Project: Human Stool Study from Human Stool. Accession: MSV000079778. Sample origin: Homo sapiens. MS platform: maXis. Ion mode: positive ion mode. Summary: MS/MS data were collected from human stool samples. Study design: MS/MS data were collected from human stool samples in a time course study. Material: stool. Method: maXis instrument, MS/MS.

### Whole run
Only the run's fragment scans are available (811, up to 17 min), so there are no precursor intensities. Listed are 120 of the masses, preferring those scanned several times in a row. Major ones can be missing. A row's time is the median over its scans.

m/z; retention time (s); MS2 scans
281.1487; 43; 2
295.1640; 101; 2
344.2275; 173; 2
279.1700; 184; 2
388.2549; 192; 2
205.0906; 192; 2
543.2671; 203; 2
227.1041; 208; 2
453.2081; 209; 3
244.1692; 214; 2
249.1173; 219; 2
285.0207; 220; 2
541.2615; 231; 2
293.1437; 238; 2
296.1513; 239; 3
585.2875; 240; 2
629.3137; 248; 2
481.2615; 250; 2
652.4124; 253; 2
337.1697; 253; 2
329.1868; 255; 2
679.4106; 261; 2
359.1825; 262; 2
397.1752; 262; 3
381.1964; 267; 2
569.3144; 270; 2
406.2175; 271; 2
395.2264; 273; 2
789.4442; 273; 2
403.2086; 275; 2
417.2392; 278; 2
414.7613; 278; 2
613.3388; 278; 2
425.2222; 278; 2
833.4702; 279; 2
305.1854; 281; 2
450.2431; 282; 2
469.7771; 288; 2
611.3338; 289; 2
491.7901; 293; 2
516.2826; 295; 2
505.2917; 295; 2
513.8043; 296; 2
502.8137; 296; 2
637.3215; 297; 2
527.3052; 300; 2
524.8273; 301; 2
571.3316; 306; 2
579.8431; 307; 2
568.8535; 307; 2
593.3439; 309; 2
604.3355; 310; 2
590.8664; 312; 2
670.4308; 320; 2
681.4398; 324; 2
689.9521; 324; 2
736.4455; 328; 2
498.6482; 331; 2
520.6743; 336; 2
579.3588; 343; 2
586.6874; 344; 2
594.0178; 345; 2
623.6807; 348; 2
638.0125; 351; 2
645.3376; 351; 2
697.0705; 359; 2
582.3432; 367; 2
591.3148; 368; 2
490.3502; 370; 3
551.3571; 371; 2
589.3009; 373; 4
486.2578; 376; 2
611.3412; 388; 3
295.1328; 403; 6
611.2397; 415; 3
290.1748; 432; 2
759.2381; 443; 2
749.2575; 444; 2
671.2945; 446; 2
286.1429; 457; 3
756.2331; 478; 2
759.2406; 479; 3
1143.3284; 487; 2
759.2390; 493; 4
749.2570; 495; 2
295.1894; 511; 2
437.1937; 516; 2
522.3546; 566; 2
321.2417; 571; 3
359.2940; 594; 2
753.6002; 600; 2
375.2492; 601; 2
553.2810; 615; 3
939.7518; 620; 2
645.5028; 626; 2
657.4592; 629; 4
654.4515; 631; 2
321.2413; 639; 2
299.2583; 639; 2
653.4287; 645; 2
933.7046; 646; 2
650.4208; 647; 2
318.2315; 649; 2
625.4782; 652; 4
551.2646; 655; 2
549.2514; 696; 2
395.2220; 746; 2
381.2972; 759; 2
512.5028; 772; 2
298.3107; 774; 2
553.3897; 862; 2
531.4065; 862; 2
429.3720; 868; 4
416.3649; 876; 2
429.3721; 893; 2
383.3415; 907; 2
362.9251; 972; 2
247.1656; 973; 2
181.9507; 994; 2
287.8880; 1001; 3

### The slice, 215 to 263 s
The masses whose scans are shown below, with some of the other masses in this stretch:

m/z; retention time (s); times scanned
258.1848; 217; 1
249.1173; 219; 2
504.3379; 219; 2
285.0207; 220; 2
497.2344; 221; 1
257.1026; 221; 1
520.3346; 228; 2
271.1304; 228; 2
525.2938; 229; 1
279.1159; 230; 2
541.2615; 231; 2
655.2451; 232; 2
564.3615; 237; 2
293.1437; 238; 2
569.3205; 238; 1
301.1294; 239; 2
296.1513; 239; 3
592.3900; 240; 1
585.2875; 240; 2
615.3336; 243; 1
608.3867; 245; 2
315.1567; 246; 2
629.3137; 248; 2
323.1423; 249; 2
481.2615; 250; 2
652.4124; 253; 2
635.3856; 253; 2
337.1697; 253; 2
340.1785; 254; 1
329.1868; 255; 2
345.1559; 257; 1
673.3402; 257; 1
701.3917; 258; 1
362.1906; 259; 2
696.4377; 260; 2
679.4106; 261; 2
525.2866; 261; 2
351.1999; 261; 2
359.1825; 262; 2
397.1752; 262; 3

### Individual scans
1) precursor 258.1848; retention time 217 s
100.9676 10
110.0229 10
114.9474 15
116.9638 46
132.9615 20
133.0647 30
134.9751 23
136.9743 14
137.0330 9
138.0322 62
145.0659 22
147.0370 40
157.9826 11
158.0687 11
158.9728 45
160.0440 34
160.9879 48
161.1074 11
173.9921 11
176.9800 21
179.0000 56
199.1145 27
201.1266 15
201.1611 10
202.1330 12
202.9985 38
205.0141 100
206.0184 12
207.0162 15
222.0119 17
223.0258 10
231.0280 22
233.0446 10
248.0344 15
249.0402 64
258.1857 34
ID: Tentative composition C17H24NO+. A better scan would help confirm this. Much of the strong signal is not assigned to this ion.

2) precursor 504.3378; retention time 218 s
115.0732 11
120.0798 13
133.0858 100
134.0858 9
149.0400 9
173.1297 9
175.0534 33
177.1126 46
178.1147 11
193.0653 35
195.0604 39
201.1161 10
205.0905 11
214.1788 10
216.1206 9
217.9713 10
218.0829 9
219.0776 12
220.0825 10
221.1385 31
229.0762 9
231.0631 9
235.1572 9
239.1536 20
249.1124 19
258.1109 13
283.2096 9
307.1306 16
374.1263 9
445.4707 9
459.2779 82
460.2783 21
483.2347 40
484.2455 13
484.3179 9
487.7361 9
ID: Mass differences fit C2H7N to 459.2779.

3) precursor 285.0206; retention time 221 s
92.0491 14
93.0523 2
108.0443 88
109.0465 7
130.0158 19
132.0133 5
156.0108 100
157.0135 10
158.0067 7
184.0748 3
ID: Likely Sulfachloropyridazine, Nc1ccc(S(=O)(=O)Nc2ccc(Cl)nn2)cc1 (C10H9ClN4O2S, [M+H]+). Class: Benzene and substituted derivatives.
Fragment ions: m/z 156.0108 C6H6NO2S+; m/z 130.0158 C4H5ClN3+; m/z 108.0443 C6H6NO+; m/z 92.0491 C6H6N+
Candidates for C10H9ClN4O2S [M+H]+, with the chance of each: 0.90 Sulfachloropyridazine, Nc1ccc(S(=O)(=O)Nc2ccc(Cl)nn2)cc1; 0.04 Sulfaclozine, Nc1ccc(S(=O)(=O)Nc2cncc(Cl)n2)cc1; 0.06 other

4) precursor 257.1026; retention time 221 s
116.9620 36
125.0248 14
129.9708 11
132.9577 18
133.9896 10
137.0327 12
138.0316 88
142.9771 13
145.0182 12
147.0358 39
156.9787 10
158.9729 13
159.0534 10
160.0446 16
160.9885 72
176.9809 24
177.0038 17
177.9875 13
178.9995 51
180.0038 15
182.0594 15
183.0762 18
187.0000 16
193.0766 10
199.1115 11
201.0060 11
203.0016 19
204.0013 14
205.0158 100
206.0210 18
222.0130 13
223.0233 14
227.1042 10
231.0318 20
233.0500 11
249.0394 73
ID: Reads as metal adduct ion. A better scan would help confirm this.

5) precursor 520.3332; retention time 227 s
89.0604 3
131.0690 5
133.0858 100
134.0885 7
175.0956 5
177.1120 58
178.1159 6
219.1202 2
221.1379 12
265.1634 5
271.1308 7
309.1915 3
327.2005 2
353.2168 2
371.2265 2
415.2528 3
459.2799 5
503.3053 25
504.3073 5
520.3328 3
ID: Likely undecaethylene glycol, OCCOCCOCCOCCOCCOCCOCCOCCOCCOCCOCCO (C22H46O12, [M+NH4]+). A better scan would help confirm this.
Fragment ions: m/z 520.3328 C22H50NO12+ precursor; m/z 503.3053 C22H47O12+; m/z 459.2799 C20H43O11+; m/z 271.1308 C17H19O3+; m/z 265.1634 C12H25O6+; m/z 221.1379 C10H21O5+; m/z 177.1120 C8H17O4+; m/z 175.0956 C8H15O4+; m/z 133.0858 C6H13O3+; m/z 131.0690 C6H11O3+
Candidates for C22H46O12 [M+NH4]+, with the chance of each: 0.79 undecaethylene glycol, OCCOCCOCCOCCOCCOCCOCCOCCOCCOCCOCCO; 0.21 other

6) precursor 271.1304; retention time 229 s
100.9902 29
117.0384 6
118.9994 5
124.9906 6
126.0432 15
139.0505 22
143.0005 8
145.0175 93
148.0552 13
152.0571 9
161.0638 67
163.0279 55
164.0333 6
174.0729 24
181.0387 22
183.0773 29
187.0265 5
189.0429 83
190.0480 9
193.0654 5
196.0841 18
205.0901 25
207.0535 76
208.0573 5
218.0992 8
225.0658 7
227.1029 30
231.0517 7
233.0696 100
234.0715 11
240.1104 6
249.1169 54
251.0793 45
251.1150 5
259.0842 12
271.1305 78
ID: Probably not a sample metabolite as such: calcium adduct ion, CaC9H24N2O3Na+.

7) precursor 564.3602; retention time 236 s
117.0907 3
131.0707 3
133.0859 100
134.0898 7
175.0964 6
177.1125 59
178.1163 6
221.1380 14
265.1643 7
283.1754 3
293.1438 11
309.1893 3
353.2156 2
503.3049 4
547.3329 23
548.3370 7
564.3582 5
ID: Likely dodecaethylene glycol, OCCOCCOCCOCCOCCOCCOCCOCCOCCOCCOCCOCCO (C24H50O13, [M+NH4]+). Class: Organooxygen compounds.
Fragment ions: m/z 564.3582 C24H54NO13+ precursor; m/z 547.3329 C24H51O13+; m/z 503.3049 C22H47O12+; m/z 265.1643 C12H25O6+; m/z 221.1380 C10H21O5+; m/z 177.1125 C8H17O4+; m/z 175.0964 C8H15O4+; m/z 133.0859 C6H13O3+
Candidates for C24H50O13 [M+NH4]+, with the chance of each: 0.82 dodecaethylene glycol, OCCOCCOCCOCCOCCOCCOCCOCCOCCOCCOCCOCCO; 0.18 other

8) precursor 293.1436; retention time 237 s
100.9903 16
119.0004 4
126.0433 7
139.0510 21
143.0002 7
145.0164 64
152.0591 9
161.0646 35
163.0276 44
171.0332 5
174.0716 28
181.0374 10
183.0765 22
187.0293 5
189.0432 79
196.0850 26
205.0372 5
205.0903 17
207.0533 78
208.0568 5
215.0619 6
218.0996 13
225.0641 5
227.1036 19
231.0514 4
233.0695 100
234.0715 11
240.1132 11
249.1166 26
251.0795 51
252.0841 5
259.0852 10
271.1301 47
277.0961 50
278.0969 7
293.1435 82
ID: Probably not a sample metabolite as such: calcium adduct ion, CaC15H25O3+.

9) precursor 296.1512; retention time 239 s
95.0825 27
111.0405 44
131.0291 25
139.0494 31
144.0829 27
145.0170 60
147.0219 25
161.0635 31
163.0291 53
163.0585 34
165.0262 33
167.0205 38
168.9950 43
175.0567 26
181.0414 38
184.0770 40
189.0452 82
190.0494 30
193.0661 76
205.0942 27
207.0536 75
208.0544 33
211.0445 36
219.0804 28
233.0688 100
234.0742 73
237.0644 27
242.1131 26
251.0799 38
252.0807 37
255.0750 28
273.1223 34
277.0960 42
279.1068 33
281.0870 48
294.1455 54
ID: No confident match or formula.

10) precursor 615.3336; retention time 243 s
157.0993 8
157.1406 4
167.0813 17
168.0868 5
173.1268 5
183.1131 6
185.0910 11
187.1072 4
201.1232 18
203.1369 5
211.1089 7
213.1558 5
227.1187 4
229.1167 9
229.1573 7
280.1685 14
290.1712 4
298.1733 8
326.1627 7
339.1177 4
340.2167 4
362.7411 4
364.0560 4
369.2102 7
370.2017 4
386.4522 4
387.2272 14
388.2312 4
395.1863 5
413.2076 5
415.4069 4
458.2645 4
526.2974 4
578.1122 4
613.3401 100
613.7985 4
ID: C27H47N6O10+; most likely C27H46N6O10 as [M+H]+. No structure assigned.

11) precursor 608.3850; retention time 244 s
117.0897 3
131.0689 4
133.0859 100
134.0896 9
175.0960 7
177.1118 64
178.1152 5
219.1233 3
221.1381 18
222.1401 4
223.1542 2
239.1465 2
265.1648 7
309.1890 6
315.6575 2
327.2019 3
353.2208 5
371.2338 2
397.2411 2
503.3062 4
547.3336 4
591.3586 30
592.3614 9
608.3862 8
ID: Likely HO-PEG13-OH, OCCOCCOCCOCCOCCOCCOCCOCCOCCOCCOCCOCCOCCO (C26H54O14, [M+NH4]+). Class: Organooxygen compounds.
Fragment ions: m/z 608.3862 C26H58NO14+ precursor; m/z 591.3586 C26H55O14+; m/z 309.1890 C14H29O7+; m/z 265.1648 C12H25O6+; m/z 221.1381 C10H21O5+; m/z 177.1118 C8H17O4+; m/z 175.0960 C8H15O4+; m/z 133.0859 C6H13O3+
Candidates for C26H54O14 [M+NH4]+, with the chance of each: 0.74 HO-PEG13-OH, OCCOCCOCCOCCOCCOCCOCCOCCOCCOCCOCCOCCOCCO; 0.26 other

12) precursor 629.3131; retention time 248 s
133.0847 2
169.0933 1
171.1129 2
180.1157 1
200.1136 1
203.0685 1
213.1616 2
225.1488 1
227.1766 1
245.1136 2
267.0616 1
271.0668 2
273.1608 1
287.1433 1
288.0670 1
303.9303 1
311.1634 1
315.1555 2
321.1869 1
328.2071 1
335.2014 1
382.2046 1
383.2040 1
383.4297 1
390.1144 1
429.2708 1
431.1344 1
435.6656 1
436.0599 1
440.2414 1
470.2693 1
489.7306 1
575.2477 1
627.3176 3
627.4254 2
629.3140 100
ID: Appears at about the same time as scan 11, and together they fit one molecule, C26H54O14, as [M+NH4]+ there and [M+K]+ here. The ion is then C26H54KO14+.

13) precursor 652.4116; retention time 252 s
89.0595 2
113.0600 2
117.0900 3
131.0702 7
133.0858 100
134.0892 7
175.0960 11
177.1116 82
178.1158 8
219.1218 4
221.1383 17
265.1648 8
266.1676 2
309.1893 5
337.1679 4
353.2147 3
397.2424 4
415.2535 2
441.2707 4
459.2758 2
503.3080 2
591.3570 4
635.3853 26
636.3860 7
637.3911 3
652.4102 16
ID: Likely HO-PEG14-OH, OCCOCCOCCOCCOCCOCCOCCOCCOCCOCCOCCOCCOCCOCCO (C28H58O15, [M+NH4]+). Class: Organooxygen compounds.
Fragment ions: m/z 652.4102 C28H62NO15+ precursor; m/z 635.3853 C28H59O15+; m/z 309.1893 C14H29O7+; m/z 265.1648 C12H25O6+; m/z 221.1383 C10H21O5+; m/z 177.1116 C8H17O4+; m/z 175.0960 C8H15O4+; m/z 133.0858 C6H13O3+; m/z 131.0702 C6H11O3+
Candidates for C28H58O15 [M+NH4]+, with the chance of each: 0.84 HO-PEG14-OH, OCCOCCOCCOCCOCCOCCOCCOCCOCCOCCOCCOCCOCCOCCO; 0.16 other

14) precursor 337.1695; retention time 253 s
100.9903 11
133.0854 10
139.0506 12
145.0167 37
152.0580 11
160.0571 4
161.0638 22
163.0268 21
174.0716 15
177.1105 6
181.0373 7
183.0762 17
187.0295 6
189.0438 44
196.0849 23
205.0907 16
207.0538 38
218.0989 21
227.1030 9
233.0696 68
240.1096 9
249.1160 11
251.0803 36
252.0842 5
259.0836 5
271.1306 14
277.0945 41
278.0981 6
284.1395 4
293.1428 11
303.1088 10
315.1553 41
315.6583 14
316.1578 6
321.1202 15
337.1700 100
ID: Probably not a sample metabolite as such: calcium adduct ion, CaC17H29O4+.

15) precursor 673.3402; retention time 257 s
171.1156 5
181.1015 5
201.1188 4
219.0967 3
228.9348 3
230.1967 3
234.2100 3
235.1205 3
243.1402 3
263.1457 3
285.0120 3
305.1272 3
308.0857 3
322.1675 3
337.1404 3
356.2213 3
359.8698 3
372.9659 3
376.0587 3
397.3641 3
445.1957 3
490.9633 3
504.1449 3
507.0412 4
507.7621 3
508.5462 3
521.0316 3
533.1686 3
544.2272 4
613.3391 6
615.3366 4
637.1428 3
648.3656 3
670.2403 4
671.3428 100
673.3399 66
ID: Appears at about the same time as scan 13, and the two masses fit one molecule, C28H58O15, as [M+NH4]+ there and [M+K]+ here. So this ion is probably C28H58KO15+.

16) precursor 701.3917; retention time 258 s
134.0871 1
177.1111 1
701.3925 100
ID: Likely HO-PEG15-OH, OCCOCCOCCOCCOCCOCCOCCOCCOCCOCCOCCOCCOCCOCCOCCO (C30H62O16, [M+Na]+). Class: Organooxygen compounds. This ion alone may not settle the call.
Fragment ions: m/z 701.3925 C30H62NaO16+ precursor; m/z 177.1111 C8H17O4+

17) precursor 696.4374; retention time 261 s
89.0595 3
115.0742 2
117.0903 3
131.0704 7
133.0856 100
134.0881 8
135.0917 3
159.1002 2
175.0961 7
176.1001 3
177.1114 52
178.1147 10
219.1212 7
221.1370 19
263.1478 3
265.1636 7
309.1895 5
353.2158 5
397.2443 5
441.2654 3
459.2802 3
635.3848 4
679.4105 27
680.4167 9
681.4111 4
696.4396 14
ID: Appears at about the same time as scan 16, and together they fit one molecule, C30H62O16, as [M+Na]+ there and [M+NH4]+ here. [M+NH4]+ of C30H62O16; best candidate, uncertain: HO-PEG15-OH, OCCOCCOCCOCCOCCOCCOCCOCCOCCOCCOCCOCCOCCOCCOCCO. Class: Organooxygen compounds.
Fragment ions: m/z 696.4396 C30H66NO16+ precursor; m/z 679.4105 C30H63O16+; m/z 353.2158 C16H33O8+; m/z 309.1895 C14H29O7+; m/z 265.1636 C12H25O6+; m/z 221.1370 C10H21O5+; m/z 219.1212 C10H19O5+; m/z 177.1114 C8H17O4+; m/z 175.0961 C8H15O4+; m/z 133.0856 C6H13O3+; m/z 131.0704 C6H11O3+
Candidates for C30H62O16 [M+NH4]+, with the chance of each: 0.69 HO-PEG15-OH, OCCOCCOCCOCCOCCOCCOCCOCCOCCOCCOCCOCCOCCOCCOCCO; 0.31 other

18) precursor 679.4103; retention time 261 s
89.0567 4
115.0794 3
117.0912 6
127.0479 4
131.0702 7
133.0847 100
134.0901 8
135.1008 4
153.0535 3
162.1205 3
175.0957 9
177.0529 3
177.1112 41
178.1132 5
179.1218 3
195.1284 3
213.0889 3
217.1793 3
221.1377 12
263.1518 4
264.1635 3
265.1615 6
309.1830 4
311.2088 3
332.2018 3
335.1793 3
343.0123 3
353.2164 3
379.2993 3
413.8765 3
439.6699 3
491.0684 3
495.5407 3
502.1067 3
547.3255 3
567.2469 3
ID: Elutes with scan 16, and together they fit one molecule, C30H62O16, as [M+Na]+ there and [M+H]+ here. So this ion is probably C30H63O16+.
Fragment ions: m/z 265.1615 C12H25O6+; m/z 221.1377 C10H21O5+; m/z 177.1112 C8H17O4+; m/z 175.0957 C8H15O4+; m/z 135.1008 C6H15O3+; m/z 133.0847 C6H13O3+; m/z 131.0702 C6H11O3+; m/z 117.0912 C6H13O2+

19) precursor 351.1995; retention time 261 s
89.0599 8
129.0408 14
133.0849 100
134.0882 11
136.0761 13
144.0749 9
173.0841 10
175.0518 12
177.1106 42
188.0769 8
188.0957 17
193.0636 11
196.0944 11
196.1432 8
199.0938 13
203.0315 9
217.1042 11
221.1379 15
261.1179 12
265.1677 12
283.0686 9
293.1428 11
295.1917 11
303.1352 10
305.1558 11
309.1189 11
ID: Mass differences fit C2H6O to 305.1558. Fragments with one fitting formula: 89.0599 C4H9O2+.

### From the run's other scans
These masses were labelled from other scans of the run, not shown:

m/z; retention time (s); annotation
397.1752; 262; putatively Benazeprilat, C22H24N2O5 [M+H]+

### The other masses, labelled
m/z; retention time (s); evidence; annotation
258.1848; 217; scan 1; tentatively C17H24NO+ (the spectrum may be mixed)
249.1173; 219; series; probably a PEG-type polymer or detergent, one of a series 44.026 Da apart in neutral mass
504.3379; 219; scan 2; unknown
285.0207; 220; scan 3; likely Sulfachloropyridazine, C10H9ClN4O2S [M+H]+, often an added standard
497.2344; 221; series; probably a PEG-type polymer or detergent, one of a series 44.026 Da apart in neutral mass
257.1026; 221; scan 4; probably a metal adduct ion, in a PEG-type series, so probably a contaminant
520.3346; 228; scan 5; likely undecaethylene glycol, C22H46O12 [M+NH4]+, usually a lab contaminant
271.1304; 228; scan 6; probably a calcium adduct ion, in a PEG-type series, so probably a contaminant
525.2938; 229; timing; probably [M+Na]+ of the molecule that gives 520.3346 (likely undecaethylene glycol), usually a lab contaminant
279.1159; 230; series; probably a PEG-type polymer or detergent, one of a series 44.026 Da apart in neutral mass
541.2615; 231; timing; probably [M+K]+ of the molecule that gives 520.3346 (likely undecaethylene glycol), usually a lab contaminant
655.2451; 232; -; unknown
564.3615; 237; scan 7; likely dodecaethylene glycol, C24H50O13 [M+NH4]+, usually a lab contaminant
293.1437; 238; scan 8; probably a calcium adduct ion, in a PEG-type series, so probably a contaminant
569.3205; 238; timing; probably [M+Na]+ of the molecule that gives 564.3615 (likely dodecaethylene glycol), usually a lab contaminant
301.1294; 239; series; probably a PEG-type polymer or detergent, one of a series 44.026 Da apart in neutral mass
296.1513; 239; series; probably a PEG-type polymer or detergent, one of a series 44.026 Da apart in neutral mass
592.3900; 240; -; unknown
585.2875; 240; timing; probably [M+K]+ of the molecule that gives 564.3615 (likely dodecaethylene glycol), usually a lab contaminant
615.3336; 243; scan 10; probably C27H46N6O10 [M+H]+
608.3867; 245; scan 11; likely HO-PEG13-OH, C26H54O14 [M+NH4]+, usually a lab contaminant
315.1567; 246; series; probably a PEG-type polymer or detergent, one of a series 44.026 Da apart in neutral mass
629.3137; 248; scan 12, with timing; probably [M+K]+ of the molecule that gives 608.3867 (likely HO-PEG13-OH), usually a lab contaminant
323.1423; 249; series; probably a PEG-type polymer or detergent, one of a series 44.026 Da apart in neutral mass
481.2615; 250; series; probably a PEG-type polymer or detergent, one of a series 44.026 Da apart in neutral mass
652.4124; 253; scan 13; likely HO-PEG14-OH, C28H58O15 [M+NH4]+, usually a lab contaminant
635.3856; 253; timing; probably [M+H]+ of the molecule that gives 652.4124 (likely HO-PEG14-OH), usually a lab contaminant
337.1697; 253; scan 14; probably a calcium adduct ion, in a PEG-type series, so probably a contaminant
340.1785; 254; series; probably a PEG-type polymer or detergent, one of a series 44.026 Da apart in neutral mass
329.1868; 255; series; probably a PEG-type polymer or detergent, one of a series 44.026 Da apart in neutral mass
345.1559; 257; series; probably a PEG-type polymer or detergent, one of a series 44.026 Da apart in neutral mass
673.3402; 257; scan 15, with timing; probably [M+K]+ of the molecule that gives 652.4124 (likely HO-PEG14-OH), usually a lab contaminant
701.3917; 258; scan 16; likely HO-PEG15-OH, C30H62O16 [M+Na]+, usually a lab contaminant
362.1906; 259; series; probably a PEG-type polymer or detergent, one of a series 44.026 Da apart in neutral mass
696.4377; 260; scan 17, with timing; probably [M+NH4]+ of the molecule that gives 701.3917 (likely HO-PEG15-OH), usually a lab contaminant
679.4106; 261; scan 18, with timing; probably [M+H]+ of the molecule that gives 701.3917 (likely HO-PEG15-OH), usually a lab contaminant
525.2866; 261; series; probably a PEG-type polymer or detergent, one of a series 44.026 Da apart in neutral mass
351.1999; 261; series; probably a PEG-type polymer or detergent, one of a series 44.026 Da apart in neutral mass
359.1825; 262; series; probably a PEG-type polymer or detergent, one of a series 44.026 Da apart in neutral mass

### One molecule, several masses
- At 228 s, 3 masses probably come from one molecule, likely undecaethylene glycol (C22H46O12), usually a lab contaminant: 520.3346 [M+NH4]+, 525.2938 [M+Na]+ and 541.2615 [M+K]+.
- At 237 s, 3 masses probably come from one molecule, likely dodecaethylene glycol (C24H50O13), usually a lab contaminant: 564.3615 [M+NH4]+, 569.3205 [M+Na]+ and 585.2875 [M+K]+.
- At 245 s, 2 masses probably come from one molecule, likely HO-PEG13-OH (C26H54O14), usually a lab contaminant: 608.3867 [M+NH4]+ and 629.3137 [M+K]+.
- At 253 s, 3 masses probably come from one molecule, likely HO-PEG14-OH (C28H58O15), usually a lab contaminant: 652.4124 [M+NH4]+, 635.3856 [M+H]+ and 673.3402 [M+K]+.
- At 258 s, 3 masses probably come from one molecule, likely HO-PEG15-OH (C30H62O16), usually a lab contaminant: 701.3917 [M+Na]+, 679.4106 [M+H]+ and 696.4377 [M+NH4]+.